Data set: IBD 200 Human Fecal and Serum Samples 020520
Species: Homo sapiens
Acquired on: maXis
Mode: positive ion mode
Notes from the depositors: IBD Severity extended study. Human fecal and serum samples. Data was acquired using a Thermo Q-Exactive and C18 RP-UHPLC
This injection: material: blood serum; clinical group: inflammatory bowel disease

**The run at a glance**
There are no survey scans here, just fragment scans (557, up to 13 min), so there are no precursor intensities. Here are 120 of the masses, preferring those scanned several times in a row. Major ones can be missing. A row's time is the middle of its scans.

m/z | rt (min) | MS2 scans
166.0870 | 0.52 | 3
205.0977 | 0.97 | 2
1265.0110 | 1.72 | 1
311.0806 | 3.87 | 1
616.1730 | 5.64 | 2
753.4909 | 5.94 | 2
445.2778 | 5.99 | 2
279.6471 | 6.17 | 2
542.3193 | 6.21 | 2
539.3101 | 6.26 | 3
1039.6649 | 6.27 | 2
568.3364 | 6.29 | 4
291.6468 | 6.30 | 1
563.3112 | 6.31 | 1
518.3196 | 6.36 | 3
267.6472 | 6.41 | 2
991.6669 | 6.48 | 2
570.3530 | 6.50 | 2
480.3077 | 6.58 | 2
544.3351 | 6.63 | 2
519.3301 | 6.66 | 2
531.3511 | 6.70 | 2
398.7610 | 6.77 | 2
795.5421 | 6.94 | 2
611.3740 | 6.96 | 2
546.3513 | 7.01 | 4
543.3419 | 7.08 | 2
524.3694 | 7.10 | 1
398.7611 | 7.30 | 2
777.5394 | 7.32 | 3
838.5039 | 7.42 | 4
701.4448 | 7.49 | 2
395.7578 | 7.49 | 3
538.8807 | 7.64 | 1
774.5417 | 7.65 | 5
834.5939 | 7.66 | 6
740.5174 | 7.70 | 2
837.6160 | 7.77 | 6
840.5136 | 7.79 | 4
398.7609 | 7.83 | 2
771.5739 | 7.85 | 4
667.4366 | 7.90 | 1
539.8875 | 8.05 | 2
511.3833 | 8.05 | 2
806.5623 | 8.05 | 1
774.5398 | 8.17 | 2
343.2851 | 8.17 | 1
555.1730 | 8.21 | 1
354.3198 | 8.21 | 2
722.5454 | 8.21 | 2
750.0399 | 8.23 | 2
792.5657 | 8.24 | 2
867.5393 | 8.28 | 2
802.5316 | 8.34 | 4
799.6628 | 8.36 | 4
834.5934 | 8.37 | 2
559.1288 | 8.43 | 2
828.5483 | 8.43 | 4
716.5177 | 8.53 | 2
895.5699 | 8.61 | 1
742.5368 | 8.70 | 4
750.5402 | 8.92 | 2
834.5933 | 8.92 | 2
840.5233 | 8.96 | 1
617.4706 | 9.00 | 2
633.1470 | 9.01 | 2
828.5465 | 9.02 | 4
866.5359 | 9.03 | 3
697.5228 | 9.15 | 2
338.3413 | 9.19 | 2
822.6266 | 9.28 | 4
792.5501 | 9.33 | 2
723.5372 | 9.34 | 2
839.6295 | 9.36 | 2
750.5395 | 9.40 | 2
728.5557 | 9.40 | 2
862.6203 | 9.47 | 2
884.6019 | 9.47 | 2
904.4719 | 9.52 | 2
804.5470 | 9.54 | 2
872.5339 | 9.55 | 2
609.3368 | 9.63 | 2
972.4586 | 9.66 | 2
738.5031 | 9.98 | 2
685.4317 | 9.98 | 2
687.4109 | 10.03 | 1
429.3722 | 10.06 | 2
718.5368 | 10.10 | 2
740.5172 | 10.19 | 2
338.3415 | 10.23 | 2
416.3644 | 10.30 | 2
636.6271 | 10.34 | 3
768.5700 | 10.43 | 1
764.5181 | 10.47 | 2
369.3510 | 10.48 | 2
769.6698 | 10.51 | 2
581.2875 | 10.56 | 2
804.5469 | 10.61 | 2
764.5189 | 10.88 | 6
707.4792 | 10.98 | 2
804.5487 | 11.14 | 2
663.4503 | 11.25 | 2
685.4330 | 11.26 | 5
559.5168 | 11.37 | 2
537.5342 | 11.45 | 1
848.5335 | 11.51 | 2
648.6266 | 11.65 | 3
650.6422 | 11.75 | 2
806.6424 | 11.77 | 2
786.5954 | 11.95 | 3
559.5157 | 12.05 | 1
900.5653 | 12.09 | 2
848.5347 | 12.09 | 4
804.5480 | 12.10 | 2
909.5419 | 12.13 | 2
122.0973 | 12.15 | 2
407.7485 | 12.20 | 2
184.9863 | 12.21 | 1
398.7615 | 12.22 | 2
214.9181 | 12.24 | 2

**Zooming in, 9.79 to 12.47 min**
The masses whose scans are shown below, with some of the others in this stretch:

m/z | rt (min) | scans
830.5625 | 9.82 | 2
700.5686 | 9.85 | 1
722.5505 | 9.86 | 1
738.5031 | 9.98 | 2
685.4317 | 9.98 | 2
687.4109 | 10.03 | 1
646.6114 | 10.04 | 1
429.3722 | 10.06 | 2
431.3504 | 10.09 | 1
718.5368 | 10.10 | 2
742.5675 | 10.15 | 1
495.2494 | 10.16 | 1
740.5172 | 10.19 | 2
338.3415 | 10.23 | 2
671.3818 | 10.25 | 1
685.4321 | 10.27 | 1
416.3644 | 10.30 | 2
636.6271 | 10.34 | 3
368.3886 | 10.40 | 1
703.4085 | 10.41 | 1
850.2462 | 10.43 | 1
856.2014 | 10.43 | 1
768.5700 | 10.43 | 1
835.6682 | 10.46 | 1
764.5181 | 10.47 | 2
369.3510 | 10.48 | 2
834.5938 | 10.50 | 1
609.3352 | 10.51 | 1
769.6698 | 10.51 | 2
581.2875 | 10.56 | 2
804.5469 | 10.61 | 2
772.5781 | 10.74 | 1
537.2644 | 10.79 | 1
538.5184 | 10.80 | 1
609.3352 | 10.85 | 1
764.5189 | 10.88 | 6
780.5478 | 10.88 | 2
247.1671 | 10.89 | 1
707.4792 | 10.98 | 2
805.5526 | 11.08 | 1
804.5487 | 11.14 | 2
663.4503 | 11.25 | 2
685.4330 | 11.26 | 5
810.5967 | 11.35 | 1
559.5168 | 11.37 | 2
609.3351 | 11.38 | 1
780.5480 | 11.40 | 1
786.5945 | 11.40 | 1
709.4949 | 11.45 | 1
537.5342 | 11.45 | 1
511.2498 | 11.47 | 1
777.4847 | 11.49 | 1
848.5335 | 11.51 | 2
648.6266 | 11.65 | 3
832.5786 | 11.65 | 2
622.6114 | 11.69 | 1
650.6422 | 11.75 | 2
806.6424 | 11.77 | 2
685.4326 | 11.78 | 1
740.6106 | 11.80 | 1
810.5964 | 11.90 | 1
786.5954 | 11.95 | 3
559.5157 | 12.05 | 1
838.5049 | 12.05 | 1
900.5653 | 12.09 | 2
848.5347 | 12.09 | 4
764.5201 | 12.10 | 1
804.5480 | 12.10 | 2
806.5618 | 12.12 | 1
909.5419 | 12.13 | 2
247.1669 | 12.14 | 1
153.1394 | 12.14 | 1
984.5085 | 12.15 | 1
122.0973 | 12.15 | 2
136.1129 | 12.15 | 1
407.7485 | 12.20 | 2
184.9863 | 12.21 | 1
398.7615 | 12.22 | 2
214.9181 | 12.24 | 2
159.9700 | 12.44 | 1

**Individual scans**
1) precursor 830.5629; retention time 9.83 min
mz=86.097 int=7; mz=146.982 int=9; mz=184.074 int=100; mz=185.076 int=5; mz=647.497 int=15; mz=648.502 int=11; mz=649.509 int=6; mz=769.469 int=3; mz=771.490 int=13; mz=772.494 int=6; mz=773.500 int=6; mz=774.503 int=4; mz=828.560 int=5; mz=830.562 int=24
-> Composition C46H82NNaO8P+; not identified further. Likely class: Glycerophospholipids.
Assigned peaks:
  86.097 C5H12N+
  146.982 C2H5NaO4P+

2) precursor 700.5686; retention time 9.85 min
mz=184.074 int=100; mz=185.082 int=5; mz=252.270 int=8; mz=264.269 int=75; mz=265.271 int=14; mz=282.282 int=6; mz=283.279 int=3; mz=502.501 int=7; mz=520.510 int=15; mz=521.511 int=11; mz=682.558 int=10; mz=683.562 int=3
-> Lipid: HexCer 18:1;O2/16:0 (C40H77NO8, [M+H]+). Double-bond positions are not determined.
Assigned peaks:
  185.082 C9H13O4+
  252.270 C17H34N+
  264.269 C18H34N+
  282.282 C18H36NO+
  502.501 C34H64NO+
  520.510 C34H66NO2+
  521.511 C38H65+

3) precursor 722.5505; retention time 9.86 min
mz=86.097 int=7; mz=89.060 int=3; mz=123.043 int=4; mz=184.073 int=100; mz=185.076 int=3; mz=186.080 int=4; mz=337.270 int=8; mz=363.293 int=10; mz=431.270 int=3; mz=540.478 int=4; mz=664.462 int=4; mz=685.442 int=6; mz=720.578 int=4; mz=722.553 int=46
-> Comes out with scan 2, and the two masses fit one molecule, C40H77NO8, as [M+H]+ there and [M+Na]+ here. From this scan alone: Ion formula probably C40H78NNaO6P+. Another ion of the same compound would help confirm this.

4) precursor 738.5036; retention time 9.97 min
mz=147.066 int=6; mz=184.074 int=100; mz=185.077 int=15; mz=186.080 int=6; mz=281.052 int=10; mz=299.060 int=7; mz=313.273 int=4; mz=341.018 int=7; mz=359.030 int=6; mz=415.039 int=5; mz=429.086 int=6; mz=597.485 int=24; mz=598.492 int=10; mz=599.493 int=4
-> Ion formula probably C41H73NO8P+. Likely class: Glycerophospholipids.
Assigned peaks:
  147.066 C6H11O4+

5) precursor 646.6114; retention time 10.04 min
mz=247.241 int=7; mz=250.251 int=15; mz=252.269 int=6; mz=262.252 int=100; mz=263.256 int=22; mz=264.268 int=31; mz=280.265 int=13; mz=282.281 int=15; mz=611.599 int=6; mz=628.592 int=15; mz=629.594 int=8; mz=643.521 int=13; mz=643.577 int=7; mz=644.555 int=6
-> [M+H]+ of Cer 42:3;O2, C42H79NO3 (rule-based lipid annotation). Only the total of carbons and double bonds is known.
Assigned peaks:
  252.269 C17H34N+
  280.265 C18H34NO+
  282.281 C18H36NO+
  629.594 C42H77O3+ (loss of NH3)

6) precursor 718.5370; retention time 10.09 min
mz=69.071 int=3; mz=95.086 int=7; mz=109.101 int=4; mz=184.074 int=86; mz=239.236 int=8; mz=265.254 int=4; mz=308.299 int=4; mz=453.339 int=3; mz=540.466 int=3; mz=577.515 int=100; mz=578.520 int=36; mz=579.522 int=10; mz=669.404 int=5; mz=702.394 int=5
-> Composition C39H77NO8P+; not identified further. Likely class: Glycerophospholipids.
Assigned peaks:
  95.086 C7H11+
  109.101 C8H13+
  308.299 C20H38NO+

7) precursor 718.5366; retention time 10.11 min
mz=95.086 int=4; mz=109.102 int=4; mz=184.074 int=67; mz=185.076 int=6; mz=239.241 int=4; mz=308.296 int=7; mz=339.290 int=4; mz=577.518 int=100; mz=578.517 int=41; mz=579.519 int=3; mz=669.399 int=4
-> Composition C39H77NO8P+; not identified further. Likely class: Glycerophospholipids. A better scan would help confirm this.
Assigned peaks:
  308.296 C20H38NO+
  578.517 C36H68NO4+

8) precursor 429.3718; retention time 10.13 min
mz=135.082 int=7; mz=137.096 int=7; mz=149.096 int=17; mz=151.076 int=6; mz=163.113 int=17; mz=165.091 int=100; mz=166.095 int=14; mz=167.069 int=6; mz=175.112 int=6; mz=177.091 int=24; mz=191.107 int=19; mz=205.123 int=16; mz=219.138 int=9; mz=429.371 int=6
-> Composition C29H49O2+; not identified further. Likely class: Prenol lipids.
Chance of each structure:
  0.12 Cc1c(C)c2c(c(C)c1O)C=CC(C)(CCCC(C)CCCC(C)CCCC(C)C)O2 as [M+H]+
  0.09 Tocopherylquinone, CC1=C(C)C(=O)C(CCC(C)(O)CCCC(C)CCCC(C)CCCC(C)C)=C(C)C1=O as [M+H-H2O]+
  0.04 Cc1c(C)c2c(c(C)c1O)CCC(C)(CCCC(C)CCCC(C)CCCC(C)(C)O)O2 as [M+H-H2O]+
  0.03 13-hydroxy-alpha-tocopherol, Cc1c(C)c2c(c(C)c1O)CCC(C)(CCCC(C)CCCC(C)CCCC(C)CO)O2 as [M+H-H2O]+
  0.72 none of these
Assigned peaks:
  135.082 C9H11O+
  137.096 C9H13O+
  149.096 C10H13O+
  151.076 C9H11O2+
  163.113 C11H15O+
  165.091 C10H13O2+
  175.112 C12H15O+
  177.091 C11H13O2+
  191.107 C12H15O2+
  205.123 C13H17O2+
  219.138 C14H19O2+

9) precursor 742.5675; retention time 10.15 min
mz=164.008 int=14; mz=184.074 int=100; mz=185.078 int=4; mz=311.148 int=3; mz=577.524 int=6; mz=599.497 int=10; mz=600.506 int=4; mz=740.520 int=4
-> Ion C42H81NO7P+, likely [M+H]+ of C42H80NO7P; structure open. Likely class: Glycerophospholipids.
Assigned peaks:
  577.524 C37H69O4+

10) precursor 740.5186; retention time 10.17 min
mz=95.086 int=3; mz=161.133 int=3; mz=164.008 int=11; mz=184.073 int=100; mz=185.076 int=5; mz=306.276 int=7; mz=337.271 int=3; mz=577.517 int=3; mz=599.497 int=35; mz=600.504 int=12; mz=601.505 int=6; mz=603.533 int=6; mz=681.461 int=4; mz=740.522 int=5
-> Composition C41H75NO8P+; not identified further. Likely class: Glycerophospholipids. A better scan would help confirm this.
Assigned peaks:
  600.504 C38H66NO4+
  740.522 C41H75NO8P+ (precursor)

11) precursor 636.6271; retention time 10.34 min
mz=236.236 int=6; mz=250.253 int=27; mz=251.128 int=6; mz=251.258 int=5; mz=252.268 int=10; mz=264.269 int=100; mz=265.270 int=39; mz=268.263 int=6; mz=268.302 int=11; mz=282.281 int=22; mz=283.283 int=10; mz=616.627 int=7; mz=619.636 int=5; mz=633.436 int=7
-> ceramide; Cer 18:1;O2/23:0; C41H81NO3; [M+H]+. Double-bond positions are not determined.
Assigned peaks:
  250.253 C17H32N+
  264.269 C18H34N+
  268.302 C18H38N+
  282.281 C18H36NO+

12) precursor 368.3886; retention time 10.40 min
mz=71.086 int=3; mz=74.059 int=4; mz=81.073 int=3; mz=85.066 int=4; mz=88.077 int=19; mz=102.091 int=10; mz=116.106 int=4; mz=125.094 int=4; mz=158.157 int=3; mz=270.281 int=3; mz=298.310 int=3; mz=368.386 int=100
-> Formula candidates: C24H50NO+, score 0.63. Top candidate: [M+H]+ of C24H49NO. If C24H50NO+: assigned ions: 270.281 C17H36NO+, 102.091 C5H12NO+, 88.077 C4H10NO+, 85.066 C5H9O+, 71.086 C5H11+.

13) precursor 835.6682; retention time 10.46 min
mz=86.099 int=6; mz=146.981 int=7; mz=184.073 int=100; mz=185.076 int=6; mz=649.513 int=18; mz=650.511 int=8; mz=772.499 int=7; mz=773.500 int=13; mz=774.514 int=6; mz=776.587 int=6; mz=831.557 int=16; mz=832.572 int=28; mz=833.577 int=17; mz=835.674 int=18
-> Ion formula probably C49H92N2O6P+.

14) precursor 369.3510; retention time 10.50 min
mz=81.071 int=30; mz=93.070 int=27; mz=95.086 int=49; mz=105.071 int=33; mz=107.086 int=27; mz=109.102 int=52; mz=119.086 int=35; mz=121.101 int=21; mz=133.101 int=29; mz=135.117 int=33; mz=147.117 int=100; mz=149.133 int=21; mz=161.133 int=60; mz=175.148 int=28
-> Composition C27H45+; not identified further. Likely class: Steroids and steroid derivatives.
Assigned peaks:
  81.071 C6H9+
  93.070 C7H9+
  95.086 C7H11+
  105.071 C8H9+
  107.086 C8H11+
  109.102 C8H13+
  119.086 C9H11+
  121.101 C9H13+
  135.117 C10H15+
  147.117 C11H15+
  149.133 C11H17+
  161.133 C12H17+
  175.148 C13H19+

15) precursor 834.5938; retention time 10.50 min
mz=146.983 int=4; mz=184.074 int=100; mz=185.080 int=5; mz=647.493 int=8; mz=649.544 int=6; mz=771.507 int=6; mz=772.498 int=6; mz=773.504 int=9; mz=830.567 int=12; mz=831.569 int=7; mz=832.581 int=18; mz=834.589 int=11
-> Likely the lipid PC 40:6 (C48H84NO8P, [M+H]+).

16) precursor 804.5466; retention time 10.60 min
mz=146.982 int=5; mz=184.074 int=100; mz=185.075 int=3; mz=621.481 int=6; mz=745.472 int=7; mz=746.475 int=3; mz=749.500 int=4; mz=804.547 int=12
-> Likely the lipid PC 38:7 (C46H78NO8P, [M+H]+). A better scan would help confirm this.

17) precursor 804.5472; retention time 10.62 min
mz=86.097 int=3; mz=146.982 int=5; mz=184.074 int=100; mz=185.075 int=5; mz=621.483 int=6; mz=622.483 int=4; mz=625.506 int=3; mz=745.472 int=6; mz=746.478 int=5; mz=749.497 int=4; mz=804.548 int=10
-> Likely the lipid PC 38:7 (C46H78NO8P, [M+H]+). A better scan would help confirm this.
Assigned peaks:
  746.478 C42H69NO8P+ (loss of C4H10)

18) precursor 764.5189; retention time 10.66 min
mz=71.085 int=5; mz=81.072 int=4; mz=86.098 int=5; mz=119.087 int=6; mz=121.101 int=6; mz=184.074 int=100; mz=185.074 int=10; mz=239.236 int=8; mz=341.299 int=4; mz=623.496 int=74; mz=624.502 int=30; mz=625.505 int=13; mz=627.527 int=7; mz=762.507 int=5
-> Ion formula probably C43H75NO8P+. Likely class: Glycerophospholipids.
Assigned peaks:
  71.085 C5H11+
  81.072 C6H9+
  86.098 C5H12N+
  119.087 C9H11+
  121.101 C9H13+

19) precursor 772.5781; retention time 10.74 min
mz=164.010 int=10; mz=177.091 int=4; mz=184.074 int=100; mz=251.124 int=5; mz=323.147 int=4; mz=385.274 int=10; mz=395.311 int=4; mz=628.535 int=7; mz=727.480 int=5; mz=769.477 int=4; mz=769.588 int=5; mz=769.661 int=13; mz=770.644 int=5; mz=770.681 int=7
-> Ion formula probably C43H83NO8P+.
Assigned peaks:
  628.535 C40H70NO4+

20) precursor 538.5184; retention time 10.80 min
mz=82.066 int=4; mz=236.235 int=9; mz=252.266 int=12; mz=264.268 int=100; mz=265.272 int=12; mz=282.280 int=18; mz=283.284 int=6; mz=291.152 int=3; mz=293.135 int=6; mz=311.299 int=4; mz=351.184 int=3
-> Fragments are those of a ceramide. Mass fits Cer 18:1;O2/16:0, C34H67NO3, as [M+H]+. Double-bond positions are not determined.
Assigned peaks:
  82.066 C5H8N+
  282.280 C18H36NO+

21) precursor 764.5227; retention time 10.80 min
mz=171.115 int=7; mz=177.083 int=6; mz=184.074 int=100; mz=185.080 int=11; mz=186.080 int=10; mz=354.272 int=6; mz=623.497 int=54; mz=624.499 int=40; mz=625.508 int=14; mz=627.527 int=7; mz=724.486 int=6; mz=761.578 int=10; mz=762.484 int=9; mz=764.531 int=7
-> Ion formula probably C43H75NO8P+. Likely class: Glycerophospholipids.

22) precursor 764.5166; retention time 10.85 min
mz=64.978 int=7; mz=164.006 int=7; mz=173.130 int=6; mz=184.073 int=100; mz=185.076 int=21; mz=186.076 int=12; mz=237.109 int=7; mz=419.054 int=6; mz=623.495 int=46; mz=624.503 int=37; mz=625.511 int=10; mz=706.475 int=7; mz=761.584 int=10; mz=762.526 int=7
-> Composition C43H75NO8P+; not identified further. A better scan would help confirm this.

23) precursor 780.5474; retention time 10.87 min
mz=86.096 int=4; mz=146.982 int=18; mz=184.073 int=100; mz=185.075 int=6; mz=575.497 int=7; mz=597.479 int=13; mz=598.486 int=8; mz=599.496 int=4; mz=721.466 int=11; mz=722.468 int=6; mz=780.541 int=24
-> Ion formula probably C42H80NNaO8P+. Likely class: Glycerophospholipids.

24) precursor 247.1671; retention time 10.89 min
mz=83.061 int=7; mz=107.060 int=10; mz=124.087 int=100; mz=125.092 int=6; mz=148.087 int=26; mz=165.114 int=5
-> Ion formula probably C12H19N6+.
Assigned peaks:
  83.061 C4H7N2+
  107.060 C6H7N2+
  124.087 C6H10N3+
  148.087 C8H10N3+ (loss of C4H9N3)
  165.114 C8H13N4+ (loss of C4H6N2)

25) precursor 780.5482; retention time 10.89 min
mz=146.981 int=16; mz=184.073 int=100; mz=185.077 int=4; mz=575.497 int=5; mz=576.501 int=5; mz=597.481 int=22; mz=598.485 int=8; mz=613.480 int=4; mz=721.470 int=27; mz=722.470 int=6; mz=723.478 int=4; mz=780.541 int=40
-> Ion formula probably C44H79NO8P+. A better scan would help confirm this.

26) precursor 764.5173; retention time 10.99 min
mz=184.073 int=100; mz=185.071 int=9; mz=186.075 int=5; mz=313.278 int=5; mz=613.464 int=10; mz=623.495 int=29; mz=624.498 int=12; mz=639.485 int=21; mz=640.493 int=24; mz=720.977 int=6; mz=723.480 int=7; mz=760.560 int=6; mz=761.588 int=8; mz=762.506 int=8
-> Ion formula probably C43H75NO8P+.

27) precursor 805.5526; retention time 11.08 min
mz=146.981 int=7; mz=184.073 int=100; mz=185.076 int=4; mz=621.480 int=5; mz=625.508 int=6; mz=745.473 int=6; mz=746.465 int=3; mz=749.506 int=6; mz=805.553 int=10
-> Ion formula probably C46H79NO8P+. What was isolated is the M+1 isotope of that ion.

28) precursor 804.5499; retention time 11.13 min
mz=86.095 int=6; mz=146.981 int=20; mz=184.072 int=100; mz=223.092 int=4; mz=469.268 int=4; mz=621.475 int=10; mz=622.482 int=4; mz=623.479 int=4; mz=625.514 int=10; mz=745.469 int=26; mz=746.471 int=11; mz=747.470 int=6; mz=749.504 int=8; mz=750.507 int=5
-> Composition C46H79NO8P+; not identified further. A better scan would help confirm this.

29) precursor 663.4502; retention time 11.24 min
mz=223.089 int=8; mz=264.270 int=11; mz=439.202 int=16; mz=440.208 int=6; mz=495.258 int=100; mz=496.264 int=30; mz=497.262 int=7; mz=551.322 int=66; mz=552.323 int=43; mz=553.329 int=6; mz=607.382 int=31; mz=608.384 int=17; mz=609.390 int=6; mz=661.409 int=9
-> Ion formula probably C42H64O4P+. Some main peaks are unassigned, so the spectrum may be mixed.

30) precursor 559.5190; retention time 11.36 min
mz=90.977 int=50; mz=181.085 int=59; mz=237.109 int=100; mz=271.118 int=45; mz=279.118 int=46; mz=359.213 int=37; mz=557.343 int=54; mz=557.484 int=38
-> Ion formula probably C34H68N2NaO2+. Another ion of the same compound would help confirm this.

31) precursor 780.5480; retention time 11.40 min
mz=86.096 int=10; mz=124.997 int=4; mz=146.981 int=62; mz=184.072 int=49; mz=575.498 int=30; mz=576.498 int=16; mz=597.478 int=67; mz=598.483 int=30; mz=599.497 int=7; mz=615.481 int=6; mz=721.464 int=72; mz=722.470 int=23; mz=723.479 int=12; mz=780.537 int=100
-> Ion formula probably C42H80NNaO8P+. The call may need more than this one scan.

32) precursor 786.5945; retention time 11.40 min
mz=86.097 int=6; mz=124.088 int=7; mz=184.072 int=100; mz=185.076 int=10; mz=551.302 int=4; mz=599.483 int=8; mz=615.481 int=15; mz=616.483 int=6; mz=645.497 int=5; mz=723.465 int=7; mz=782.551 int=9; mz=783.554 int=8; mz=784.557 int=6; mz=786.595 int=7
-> Ion formula probably C44H85NO8P+.

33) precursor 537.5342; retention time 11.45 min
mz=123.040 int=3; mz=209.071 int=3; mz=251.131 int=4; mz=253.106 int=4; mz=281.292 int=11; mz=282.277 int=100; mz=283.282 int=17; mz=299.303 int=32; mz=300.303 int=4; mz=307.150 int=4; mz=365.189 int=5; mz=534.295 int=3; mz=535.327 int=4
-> Composition C34H69N2O2+; not identified further.

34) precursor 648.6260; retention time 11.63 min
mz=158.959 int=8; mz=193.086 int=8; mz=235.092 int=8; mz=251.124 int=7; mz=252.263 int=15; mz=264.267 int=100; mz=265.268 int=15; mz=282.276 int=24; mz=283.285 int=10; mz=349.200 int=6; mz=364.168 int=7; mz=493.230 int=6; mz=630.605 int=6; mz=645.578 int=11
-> Composition C42H82NO3+; not identified further. A better scan would help confirm this.

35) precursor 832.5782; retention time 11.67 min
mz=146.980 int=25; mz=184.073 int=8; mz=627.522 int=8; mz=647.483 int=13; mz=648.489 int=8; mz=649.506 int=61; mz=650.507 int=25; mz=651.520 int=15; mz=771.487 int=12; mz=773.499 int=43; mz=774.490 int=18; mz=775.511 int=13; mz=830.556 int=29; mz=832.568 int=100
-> Not annotated.

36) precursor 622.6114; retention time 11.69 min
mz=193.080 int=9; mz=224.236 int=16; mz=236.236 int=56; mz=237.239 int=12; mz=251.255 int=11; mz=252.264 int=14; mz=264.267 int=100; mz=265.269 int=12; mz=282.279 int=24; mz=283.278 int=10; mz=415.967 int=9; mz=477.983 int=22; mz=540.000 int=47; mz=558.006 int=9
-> Ion formula probably C40H80NO3+.

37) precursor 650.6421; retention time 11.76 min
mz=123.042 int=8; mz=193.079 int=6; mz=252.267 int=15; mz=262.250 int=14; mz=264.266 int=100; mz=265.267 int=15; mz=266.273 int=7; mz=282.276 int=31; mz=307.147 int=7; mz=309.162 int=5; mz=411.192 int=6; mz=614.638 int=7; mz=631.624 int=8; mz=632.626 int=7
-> Composition C42H84NO3+; not identified further. A better scan would help confirm this. Some main peaks are unassigned, so the spectrum may be mixed.

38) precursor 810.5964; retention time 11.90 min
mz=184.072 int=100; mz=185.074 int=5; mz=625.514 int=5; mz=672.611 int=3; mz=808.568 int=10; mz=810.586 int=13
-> Ion formula probably C46H85NO8P+. A better scan would help confirm this.

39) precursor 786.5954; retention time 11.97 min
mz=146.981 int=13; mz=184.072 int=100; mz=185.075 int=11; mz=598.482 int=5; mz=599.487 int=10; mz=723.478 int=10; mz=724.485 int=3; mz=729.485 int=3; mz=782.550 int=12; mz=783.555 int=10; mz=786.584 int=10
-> Composition C44H85NO8P+; not identified further.

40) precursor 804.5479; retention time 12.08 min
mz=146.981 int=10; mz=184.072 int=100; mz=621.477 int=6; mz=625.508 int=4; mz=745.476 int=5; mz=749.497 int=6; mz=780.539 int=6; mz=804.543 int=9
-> Ion formula probably C46H79NO8P+. A better scan would help confirm this.

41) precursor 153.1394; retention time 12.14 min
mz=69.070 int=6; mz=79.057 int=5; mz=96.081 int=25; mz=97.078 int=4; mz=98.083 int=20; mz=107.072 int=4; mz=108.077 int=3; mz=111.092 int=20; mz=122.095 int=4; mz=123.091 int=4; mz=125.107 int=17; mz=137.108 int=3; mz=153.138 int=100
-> C9H16N2, [M+H]+: 1,8-Diazabicyclo[5.4.0]undec-7-ene or an isomer (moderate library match). C1CCCC2=NCCCN2C1. Belongs to Azepanes.
Assigned peaks:
  69.070 C5H9+ (loss of C4H8N2)
  96.081 C6H10N+ (loss of C3H7N)
  111.092 C6H11N2+ (loss of C3H6)
  125.107 C7H13N2+ (loss of C2H4)

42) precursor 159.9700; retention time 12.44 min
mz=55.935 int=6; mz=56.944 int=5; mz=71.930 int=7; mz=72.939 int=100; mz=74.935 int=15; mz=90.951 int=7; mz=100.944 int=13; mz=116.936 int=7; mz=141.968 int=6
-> Likely inorganic or metal-containing ion.

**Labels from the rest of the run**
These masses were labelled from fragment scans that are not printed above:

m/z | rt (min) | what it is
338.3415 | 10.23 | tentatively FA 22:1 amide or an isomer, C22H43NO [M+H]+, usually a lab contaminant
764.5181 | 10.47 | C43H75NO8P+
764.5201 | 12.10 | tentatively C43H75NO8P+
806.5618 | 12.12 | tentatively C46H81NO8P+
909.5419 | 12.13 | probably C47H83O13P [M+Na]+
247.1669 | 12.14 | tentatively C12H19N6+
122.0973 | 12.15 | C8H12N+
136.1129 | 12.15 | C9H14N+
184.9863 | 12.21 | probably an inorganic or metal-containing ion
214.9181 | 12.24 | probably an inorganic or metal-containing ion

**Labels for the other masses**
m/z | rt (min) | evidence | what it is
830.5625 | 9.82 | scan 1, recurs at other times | C46H82NNaO8P+ (perhaps background, or a peak's tail)
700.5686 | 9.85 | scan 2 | HexCer 18:1;O2/16:0, C40H77NO8 [M+H]+
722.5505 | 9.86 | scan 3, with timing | tentatively C40H78NNaO6P+, though it may just be [M+Na]+ of the molecule that gives 700.5686 (HexCer 18:1;O2/16:0)
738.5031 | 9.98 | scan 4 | tentatively C41H73NO8P+
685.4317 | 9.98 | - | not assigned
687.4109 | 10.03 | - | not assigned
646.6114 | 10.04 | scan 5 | Cer 42:3;O2, C42H79NO3 [M+H]+
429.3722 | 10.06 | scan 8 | C29H49O2+
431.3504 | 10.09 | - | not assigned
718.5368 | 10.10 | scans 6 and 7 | C39H77NO8P+
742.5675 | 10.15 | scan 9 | probably C42H80NO7P [M+H]+
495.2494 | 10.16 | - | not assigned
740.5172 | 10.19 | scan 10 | probably C41H75NO8P+
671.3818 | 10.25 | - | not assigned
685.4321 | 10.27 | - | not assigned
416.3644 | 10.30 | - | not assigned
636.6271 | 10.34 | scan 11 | Cer 18:1;O2/23:0, C41H81NO3 [M+H]+
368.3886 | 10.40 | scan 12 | not assigned
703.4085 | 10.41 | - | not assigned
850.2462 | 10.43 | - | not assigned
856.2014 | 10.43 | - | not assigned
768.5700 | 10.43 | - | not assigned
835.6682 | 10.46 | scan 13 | tentatively C49H92N2O6P+
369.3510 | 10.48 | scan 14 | C27H45+
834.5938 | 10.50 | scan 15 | likely PC 40:6, C48H84NO8P [M+H]+
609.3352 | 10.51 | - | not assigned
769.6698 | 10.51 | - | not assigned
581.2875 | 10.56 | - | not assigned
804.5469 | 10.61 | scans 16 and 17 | likely PC 38:7, C46H78NO8P [M+H]+
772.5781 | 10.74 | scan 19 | tentatively C43H83NO8P+
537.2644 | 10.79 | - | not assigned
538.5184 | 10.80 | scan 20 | Cer 18:1;O2/16:0, C34H67NO3 [M+H]+
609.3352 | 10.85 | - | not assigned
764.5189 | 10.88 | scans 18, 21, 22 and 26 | tentatively C43H75NO8P+
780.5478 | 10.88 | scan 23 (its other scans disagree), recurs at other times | tentatively C42H80NNaO8P+ (perhaps background, or a peak's tail)
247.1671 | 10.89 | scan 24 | tentatively C12H19N6+
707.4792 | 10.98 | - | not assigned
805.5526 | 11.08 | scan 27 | perhaps an isotope peak of C46H79NO8P+
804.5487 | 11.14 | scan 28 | probably C46H79NO8P+
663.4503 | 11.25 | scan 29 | tentatively C42H64O4P+ (the spectrum may be mixed)
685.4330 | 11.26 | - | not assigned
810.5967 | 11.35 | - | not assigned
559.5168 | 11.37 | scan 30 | tentatively C34H68N2NaO2+
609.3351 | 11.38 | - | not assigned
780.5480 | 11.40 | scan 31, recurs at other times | tentatively C42H80NNaO8P+ (perhaps background, or a peak's tail)
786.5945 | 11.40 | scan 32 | tentatively C44H85NO8P+
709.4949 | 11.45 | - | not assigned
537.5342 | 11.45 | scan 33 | probably C34H69N2O2+
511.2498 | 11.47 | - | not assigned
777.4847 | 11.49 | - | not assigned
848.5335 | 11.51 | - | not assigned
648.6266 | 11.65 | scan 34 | probably C42H82NO3+
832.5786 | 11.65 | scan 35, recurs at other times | not assigned (perhaps background, or a peak's tail)
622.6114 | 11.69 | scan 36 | tentatively C40H80NO3+
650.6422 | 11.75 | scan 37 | probably C42H84NO3+ (the spectrum may be mixed)
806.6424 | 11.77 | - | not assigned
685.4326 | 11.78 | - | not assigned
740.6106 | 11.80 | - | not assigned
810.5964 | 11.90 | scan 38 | tentatively C46H85NO8P+
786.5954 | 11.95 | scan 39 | probably C44H85NO8P+
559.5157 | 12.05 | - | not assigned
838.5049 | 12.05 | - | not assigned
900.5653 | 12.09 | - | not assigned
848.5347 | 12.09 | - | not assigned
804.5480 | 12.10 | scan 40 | tentatively C46H79NO8P+
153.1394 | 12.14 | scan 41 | tentatively 1,8-Diazabicyclo[5.4.0]undec-7-ene or an isomer, C9H16N2 [M+H]+, usually a lab contaminant
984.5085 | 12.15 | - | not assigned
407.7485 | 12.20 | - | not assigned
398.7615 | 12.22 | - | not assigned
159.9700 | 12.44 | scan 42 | probably an inorganic or metal-containing ion